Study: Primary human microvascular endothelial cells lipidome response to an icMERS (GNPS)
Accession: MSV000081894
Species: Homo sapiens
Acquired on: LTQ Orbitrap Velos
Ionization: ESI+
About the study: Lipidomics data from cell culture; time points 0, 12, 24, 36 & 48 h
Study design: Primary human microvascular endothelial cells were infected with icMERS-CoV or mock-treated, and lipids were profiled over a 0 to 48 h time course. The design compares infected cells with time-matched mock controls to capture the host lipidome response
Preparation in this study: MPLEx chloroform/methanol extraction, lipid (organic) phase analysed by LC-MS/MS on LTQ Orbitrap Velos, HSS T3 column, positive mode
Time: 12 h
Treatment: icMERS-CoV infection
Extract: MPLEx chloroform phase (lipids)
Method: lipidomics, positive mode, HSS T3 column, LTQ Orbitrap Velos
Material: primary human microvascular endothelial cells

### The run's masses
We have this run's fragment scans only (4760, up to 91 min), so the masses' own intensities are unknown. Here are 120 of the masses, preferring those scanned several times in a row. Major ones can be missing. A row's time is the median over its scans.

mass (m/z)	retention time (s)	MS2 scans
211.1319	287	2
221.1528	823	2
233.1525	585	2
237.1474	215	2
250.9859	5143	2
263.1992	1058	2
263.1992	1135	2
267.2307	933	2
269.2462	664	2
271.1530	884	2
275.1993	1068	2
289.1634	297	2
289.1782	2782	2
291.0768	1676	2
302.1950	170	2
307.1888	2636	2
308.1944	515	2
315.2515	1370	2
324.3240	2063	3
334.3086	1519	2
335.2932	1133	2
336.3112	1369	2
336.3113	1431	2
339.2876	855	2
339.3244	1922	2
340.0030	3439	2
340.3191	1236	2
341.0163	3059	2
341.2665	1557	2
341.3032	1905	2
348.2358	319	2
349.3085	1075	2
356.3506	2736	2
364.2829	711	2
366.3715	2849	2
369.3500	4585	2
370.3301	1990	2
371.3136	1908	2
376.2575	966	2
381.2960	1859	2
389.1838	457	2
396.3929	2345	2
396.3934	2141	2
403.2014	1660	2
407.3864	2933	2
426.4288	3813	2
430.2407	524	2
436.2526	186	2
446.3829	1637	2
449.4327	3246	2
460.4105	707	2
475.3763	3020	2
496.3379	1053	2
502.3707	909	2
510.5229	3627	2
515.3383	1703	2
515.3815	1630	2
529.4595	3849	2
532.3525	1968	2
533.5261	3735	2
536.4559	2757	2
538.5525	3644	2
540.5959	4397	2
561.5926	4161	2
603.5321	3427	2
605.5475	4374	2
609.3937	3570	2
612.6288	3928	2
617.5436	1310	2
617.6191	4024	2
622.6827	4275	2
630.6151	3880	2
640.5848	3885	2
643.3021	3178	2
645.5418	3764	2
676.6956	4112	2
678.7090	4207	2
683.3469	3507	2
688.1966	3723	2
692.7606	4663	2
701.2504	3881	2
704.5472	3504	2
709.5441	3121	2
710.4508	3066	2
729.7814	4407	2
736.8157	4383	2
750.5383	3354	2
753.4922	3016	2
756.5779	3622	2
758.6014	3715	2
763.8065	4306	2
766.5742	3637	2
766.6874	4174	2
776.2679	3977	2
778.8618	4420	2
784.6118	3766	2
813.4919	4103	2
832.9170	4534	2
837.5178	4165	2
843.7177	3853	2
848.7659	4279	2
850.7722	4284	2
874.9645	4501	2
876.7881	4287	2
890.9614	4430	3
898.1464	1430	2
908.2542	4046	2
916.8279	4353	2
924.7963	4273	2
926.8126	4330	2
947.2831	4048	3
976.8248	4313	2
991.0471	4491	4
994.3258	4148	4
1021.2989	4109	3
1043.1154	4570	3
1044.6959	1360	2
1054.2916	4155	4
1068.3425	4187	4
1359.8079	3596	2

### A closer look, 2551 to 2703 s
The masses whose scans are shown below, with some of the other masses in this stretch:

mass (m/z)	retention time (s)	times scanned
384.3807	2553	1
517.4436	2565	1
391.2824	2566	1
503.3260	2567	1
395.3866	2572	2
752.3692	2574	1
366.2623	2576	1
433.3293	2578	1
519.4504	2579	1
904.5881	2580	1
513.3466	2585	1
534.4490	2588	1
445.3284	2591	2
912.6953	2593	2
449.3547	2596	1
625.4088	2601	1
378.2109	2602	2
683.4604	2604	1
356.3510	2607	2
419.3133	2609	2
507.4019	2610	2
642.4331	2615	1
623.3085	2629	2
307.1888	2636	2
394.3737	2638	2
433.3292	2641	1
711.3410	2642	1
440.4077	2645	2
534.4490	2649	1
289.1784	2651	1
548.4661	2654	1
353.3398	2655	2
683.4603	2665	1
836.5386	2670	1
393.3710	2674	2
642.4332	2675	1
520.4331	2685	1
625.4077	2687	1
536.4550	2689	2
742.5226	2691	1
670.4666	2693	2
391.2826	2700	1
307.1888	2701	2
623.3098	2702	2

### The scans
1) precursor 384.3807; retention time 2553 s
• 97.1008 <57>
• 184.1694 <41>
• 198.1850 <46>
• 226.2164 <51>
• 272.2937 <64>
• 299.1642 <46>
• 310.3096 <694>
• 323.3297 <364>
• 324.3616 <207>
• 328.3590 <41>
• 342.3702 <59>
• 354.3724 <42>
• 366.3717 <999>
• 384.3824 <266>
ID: A weak lead: NAE 22:0, C24H49NO2, [M+H]+. (p = 0.51).
Peak assignments: m/z 97.1008 C7H13+; m/z 184.1694 C11H22NO+; m/z 198.1850 C12H24NO+; m/z 226.2164 C14H28NO+; m/z 272.2937 C17H38NO+; m/z 310.3096 C20H40NO+; m/z 323.3297 C22H43O+; m/z 324.3616 C22H46N+; m/z 342.3702 C22H48NO+; m/z 354.3724 C23H48NO+; m/z 366.3717 C24H48NO+; m/z 384.3824 C24H50NO2+ precursor

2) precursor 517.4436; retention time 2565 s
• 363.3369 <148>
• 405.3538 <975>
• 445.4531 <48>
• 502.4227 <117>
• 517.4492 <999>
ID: Tentative formulas, best first: C30H61O6+ 0.56. If right, neutral C30H60O6, [M+H]+.

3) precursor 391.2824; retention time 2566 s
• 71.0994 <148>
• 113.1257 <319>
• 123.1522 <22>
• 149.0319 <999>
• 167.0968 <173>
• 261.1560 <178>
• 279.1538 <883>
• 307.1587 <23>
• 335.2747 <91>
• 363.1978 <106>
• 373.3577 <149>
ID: Ion formula probably C24H39O4+. Some main peaks are unassigned, so the spectrum may be mixed.

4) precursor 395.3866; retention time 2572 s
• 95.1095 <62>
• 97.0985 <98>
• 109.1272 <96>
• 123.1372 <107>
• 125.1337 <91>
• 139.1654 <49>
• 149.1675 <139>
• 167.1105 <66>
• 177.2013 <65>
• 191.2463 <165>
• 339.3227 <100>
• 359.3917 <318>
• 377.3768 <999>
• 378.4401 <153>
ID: A weak lead: FA 26:1, C26H50O2, [M+H]+. (p = 0.56).
Peak assignments: m/z 339.3227 C22H43O2+; m/z 377.3768 C26H49O+

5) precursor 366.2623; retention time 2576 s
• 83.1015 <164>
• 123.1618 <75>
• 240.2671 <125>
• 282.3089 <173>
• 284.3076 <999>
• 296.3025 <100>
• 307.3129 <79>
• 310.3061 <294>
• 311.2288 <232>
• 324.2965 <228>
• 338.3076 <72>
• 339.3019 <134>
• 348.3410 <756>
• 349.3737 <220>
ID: Ion formula probably C21H36NO4+.

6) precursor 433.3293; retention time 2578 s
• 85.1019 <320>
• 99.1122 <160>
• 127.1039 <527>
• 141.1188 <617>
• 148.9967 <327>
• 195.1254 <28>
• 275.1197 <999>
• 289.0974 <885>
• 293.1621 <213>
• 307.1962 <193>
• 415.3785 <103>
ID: Ion formula probably C27H45O4+. A better scan would help confirm this. Some main peaks are unassigned, so the spectrum may be mixed.

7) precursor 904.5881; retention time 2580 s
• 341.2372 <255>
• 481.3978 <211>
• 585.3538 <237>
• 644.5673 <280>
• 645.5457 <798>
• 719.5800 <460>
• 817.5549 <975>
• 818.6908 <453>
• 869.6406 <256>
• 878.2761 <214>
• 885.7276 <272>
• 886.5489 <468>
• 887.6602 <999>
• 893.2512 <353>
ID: Ion formula probably C47H87NO13P+.

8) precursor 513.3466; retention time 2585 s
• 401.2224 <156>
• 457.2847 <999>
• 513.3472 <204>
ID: Ion formula probably C32H50O3P+. (p = 0.72).
Peak assignments: m/z 401.2224 C24H34O3P+; m/z 457.2847 C28H42O3P+; m/z 513.3472 C32H50O3P+ precursor
Candidates for C32H49O3P [M+H]+, with the chance of each: CC(C)COp1oc2c(C(C)(C)C)cc(C(C)(C)C)cc2c2cc(C(C)(C)C)cc(C(C)(C)C)c2o1 (0.12); CCCCOp1oc2c(C(C)(C)C)cc(C(C)(C)C)cc2c2cc(C(C)(C)C)cc(C(C)(C)C)c2o1 (in silico) (0.08); CC(C)COp1oc2c(CC(C)C)cc(CC(C)C)cc2c2cc(CC(C)C)cc(CC(C)C)c2o1 (0.04); none of these (0.76)

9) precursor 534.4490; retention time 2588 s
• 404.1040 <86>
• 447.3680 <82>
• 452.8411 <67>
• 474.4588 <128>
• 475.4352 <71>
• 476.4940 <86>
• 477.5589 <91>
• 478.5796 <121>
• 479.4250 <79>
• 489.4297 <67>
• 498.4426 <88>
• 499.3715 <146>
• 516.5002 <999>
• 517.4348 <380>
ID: Ion formula probably C33H60NO4+. A better scan would help confirm this. Some main peaks are unassigned, so the spectrum may be mixed.

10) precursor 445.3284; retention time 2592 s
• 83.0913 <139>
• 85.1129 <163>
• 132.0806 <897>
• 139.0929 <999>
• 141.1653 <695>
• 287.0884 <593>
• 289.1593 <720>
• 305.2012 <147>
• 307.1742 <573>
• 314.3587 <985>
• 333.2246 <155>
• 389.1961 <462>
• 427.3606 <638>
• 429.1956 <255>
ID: Small ions: 132.0806 C9H10N+.

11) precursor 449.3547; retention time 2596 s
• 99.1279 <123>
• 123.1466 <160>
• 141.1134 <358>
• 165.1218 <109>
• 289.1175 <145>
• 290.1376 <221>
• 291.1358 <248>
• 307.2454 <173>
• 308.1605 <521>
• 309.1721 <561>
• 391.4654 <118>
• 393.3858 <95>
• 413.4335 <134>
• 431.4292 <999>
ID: Small ions: 165.1218 C6H17N2O3+.

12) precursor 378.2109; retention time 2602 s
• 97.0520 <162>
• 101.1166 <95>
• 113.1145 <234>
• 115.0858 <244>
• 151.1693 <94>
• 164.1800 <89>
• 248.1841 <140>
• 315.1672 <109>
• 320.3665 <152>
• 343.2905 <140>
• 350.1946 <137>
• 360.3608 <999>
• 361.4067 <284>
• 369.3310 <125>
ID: Small ions: 115.0858 C5H11N2O+.

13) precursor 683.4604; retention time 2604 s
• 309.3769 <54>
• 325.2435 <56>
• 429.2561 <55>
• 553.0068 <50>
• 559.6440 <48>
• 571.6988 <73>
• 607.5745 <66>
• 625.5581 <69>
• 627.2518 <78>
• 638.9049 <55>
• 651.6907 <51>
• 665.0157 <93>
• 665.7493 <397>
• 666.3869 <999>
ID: Ion formula probably C40H63N2O7+. Another ion of the same compound would help confirm this. Some main peaks are unassigned, so the spectrum may be mixed.

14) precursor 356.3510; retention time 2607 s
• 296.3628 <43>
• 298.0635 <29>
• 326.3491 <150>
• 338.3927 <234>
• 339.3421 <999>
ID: Ion formula probably C22H46NO2+.

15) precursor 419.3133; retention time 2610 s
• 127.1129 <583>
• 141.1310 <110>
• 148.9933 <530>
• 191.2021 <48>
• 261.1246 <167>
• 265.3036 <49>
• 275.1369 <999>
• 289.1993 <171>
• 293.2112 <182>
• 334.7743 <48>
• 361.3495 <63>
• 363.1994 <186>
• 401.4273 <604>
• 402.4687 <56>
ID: The ion is C26H43O4+. A better scan would help confirm this.

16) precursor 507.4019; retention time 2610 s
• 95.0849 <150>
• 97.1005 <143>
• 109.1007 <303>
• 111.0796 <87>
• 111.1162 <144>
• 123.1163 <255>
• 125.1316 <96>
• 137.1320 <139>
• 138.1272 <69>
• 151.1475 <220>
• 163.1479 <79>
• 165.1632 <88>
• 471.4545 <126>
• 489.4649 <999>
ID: Small ions: 165.1632 C12H21+, 163.1479 C12H19+, 151.1475 C11H19+, 138.1272 C9H16N+, 137.1320 C10H17+, 125.1316 C9H17+, 123.1163 C9H15+, 111.1162 C8H15+, 109.1007 C8H13+, 97.1005 C7H13+, 95.0849 C7H11+.

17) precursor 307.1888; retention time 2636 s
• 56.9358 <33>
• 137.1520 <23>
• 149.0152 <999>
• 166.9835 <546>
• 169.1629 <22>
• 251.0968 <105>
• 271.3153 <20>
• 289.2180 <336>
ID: The ion is C18H27O4+. A better scan would help confirm this. Some main peaks are unassigned, so the spectrum may be mixed.

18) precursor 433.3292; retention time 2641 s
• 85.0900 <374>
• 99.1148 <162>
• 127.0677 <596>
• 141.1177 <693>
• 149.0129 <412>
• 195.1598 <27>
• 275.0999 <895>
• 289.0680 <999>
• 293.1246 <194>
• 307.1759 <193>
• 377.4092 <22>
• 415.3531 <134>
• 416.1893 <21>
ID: Ion formula probably C27H45O4+. A better scan would help confirm this. Some main peaks are unassigned, so the spectrum may be mixed.

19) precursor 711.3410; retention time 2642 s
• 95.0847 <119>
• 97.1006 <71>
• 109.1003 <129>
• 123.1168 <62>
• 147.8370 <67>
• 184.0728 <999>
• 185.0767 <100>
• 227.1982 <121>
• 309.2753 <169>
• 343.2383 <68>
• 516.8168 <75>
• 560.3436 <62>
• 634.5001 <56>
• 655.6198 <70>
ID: Small ions: 123.1168 C9H15+, 109.1003 C8H13+, 97.1006 C7H13+, 95.0847 C7H11+.

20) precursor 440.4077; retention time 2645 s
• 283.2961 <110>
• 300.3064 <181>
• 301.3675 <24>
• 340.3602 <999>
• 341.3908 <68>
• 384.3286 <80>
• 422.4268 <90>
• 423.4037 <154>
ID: Ion formula probably C27H54NO3+. A better scan would help confirm this.

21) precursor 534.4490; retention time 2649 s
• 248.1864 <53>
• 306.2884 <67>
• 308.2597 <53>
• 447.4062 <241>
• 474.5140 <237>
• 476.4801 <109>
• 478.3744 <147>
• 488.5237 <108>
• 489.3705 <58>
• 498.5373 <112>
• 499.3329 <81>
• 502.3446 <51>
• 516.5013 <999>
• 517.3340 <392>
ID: Ion formula probably C33H60NO4+. A better scan would help confirm this.

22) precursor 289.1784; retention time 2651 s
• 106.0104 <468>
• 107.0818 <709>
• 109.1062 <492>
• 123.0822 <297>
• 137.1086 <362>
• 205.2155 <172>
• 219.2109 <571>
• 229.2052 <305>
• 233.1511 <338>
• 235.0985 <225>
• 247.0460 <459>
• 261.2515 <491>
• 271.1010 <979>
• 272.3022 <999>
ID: Ion formula probably C18H25O3+. A better scan would help confirm this. Some main peaks are unassigned, so the spectrum may be mixed.

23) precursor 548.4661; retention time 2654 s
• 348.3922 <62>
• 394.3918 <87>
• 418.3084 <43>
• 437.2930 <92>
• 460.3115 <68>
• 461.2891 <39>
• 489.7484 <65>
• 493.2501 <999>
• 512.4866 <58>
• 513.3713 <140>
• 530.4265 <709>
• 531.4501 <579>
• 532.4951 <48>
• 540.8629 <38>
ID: Ion formula probably C34H62NO4+. A better scan would help confirm this. Some main peaks are unassigned, so the spectrum may be mixed.

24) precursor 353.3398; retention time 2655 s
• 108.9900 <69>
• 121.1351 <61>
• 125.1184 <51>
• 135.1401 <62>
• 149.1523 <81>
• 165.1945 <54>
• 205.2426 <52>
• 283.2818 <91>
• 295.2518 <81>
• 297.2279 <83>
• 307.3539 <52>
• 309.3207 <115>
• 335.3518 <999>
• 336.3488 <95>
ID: The ion is C23H45O2+. A better scan would help confirm this.

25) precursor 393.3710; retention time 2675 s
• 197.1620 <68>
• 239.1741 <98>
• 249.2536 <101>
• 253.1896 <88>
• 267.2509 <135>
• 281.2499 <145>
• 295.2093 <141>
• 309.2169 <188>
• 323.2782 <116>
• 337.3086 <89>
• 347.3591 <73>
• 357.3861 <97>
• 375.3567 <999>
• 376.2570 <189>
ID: Ion formula probably C26H49O2+.

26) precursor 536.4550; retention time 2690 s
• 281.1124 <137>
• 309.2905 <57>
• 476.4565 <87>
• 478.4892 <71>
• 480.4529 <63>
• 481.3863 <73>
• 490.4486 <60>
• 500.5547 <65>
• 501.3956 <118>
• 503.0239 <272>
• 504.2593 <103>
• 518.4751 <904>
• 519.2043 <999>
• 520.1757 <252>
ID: Likely siloxane background ion. A better scan would help confirm this. (p = 0.93)

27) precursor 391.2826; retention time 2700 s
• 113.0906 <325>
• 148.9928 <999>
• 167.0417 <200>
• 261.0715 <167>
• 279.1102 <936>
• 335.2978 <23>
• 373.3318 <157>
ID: The ion is C24H39O4+. A better scan would help confirm this. Some main peaks are unassigned, so the spectrum may be mixed.

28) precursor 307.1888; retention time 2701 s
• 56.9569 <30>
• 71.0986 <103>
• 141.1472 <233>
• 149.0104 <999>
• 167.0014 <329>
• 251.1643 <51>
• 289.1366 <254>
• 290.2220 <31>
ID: The ion is C18H27O4+. A better scan would help confirm this. Some main peaks are unassigned, so the spectrum may be mixed.

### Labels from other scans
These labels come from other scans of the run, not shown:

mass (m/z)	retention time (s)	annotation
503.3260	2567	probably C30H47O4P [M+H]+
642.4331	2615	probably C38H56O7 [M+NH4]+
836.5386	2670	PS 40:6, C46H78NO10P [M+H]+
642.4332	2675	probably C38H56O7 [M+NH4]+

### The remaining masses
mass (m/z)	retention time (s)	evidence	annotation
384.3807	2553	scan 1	tentatively NAE 22:0, C24H49NO2 [M+H]+
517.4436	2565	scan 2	unlabelled
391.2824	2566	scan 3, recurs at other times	tentatively C24H39O4+ (the spectrum may be mixed) (perhaps background, or a peak's tail)
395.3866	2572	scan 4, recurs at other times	tentatively FA 26:1, C26H50O2 [M+H]+ (perhaps background, or a peak's tail)
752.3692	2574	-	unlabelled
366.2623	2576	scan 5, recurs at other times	tentatively C21H36NO4+ (perhaps background, or a peak's tail)
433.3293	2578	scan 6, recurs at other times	tentatively C27H45O4+ (the spectrum may be mixed) (perhaps background, or a peak's tail)
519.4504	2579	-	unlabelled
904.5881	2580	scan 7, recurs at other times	tentatively C47H87NO13P+ (perhaps background, or a peak's tail)
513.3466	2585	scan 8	tentatively C32H50O3P+
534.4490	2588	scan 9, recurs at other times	tentatively C33H60NO4+ (the spectrum may be mixed) (perhaps background, or a peak's tail)
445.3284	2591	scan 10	unlabelled
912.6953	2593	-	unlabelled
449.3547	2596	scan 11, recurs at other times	unlabelled (perhaps background, or a peak's tail)
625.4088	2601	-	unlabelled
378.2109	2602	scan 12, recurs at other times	unlabelled (perhaps background, or a peak's tail)
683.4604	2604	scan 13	tentatively C40H63N2O7+ (the spectrum may be mixed)
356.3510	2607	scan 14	tentatively C22H46NO2+
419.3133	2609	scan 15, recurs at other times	probably C26H43O4+ (perhaps background, or a peak's tail)
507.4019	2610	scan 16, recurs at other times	unlabelled (perhaps background, or a peak's tail)
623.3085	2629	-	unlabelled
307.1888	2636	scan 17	probably C18H27O4+ (the spectrum may be mixed)
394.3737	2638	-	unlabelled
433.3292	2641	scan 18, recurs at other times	tentatively C27H45O4+ (the spectrum may be mixed) (perhaps background, or a peak's tail)
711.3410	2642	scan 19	unlabelled
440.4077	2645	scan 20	tentatively C27H54NO3+
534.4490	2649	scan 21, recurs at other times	tentatively C33H60NO4+ (perhaps background, or a peak's tail)
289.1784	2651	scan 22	tentatively C18H25O3+ (the spectrum may be mixed)
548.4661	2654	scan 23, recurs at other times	tentatively C34H62NO4+ (the spectrum may be mixed) (perhaps background, or a peak's tail)
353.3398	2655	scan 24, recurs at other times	probably C23H45O2+ (perhaps background, or a peak's tail)
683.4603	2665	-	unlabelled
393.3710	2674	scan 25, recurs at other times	tentatively C26H49O2+ (perhaps background, or a peak's tail)
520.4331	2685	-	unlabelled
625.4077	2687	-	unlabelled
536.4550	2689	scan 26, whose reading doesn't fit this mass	unlabelled
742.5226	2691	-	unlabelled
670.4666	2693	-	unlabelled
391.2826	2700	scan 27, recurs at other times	probably C24H39O4+ (the spectrum may be mixed) (perhaps background, or a peak's tail)
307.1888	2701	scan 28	probably C18H27O4+ (the spectrum may be mixed)
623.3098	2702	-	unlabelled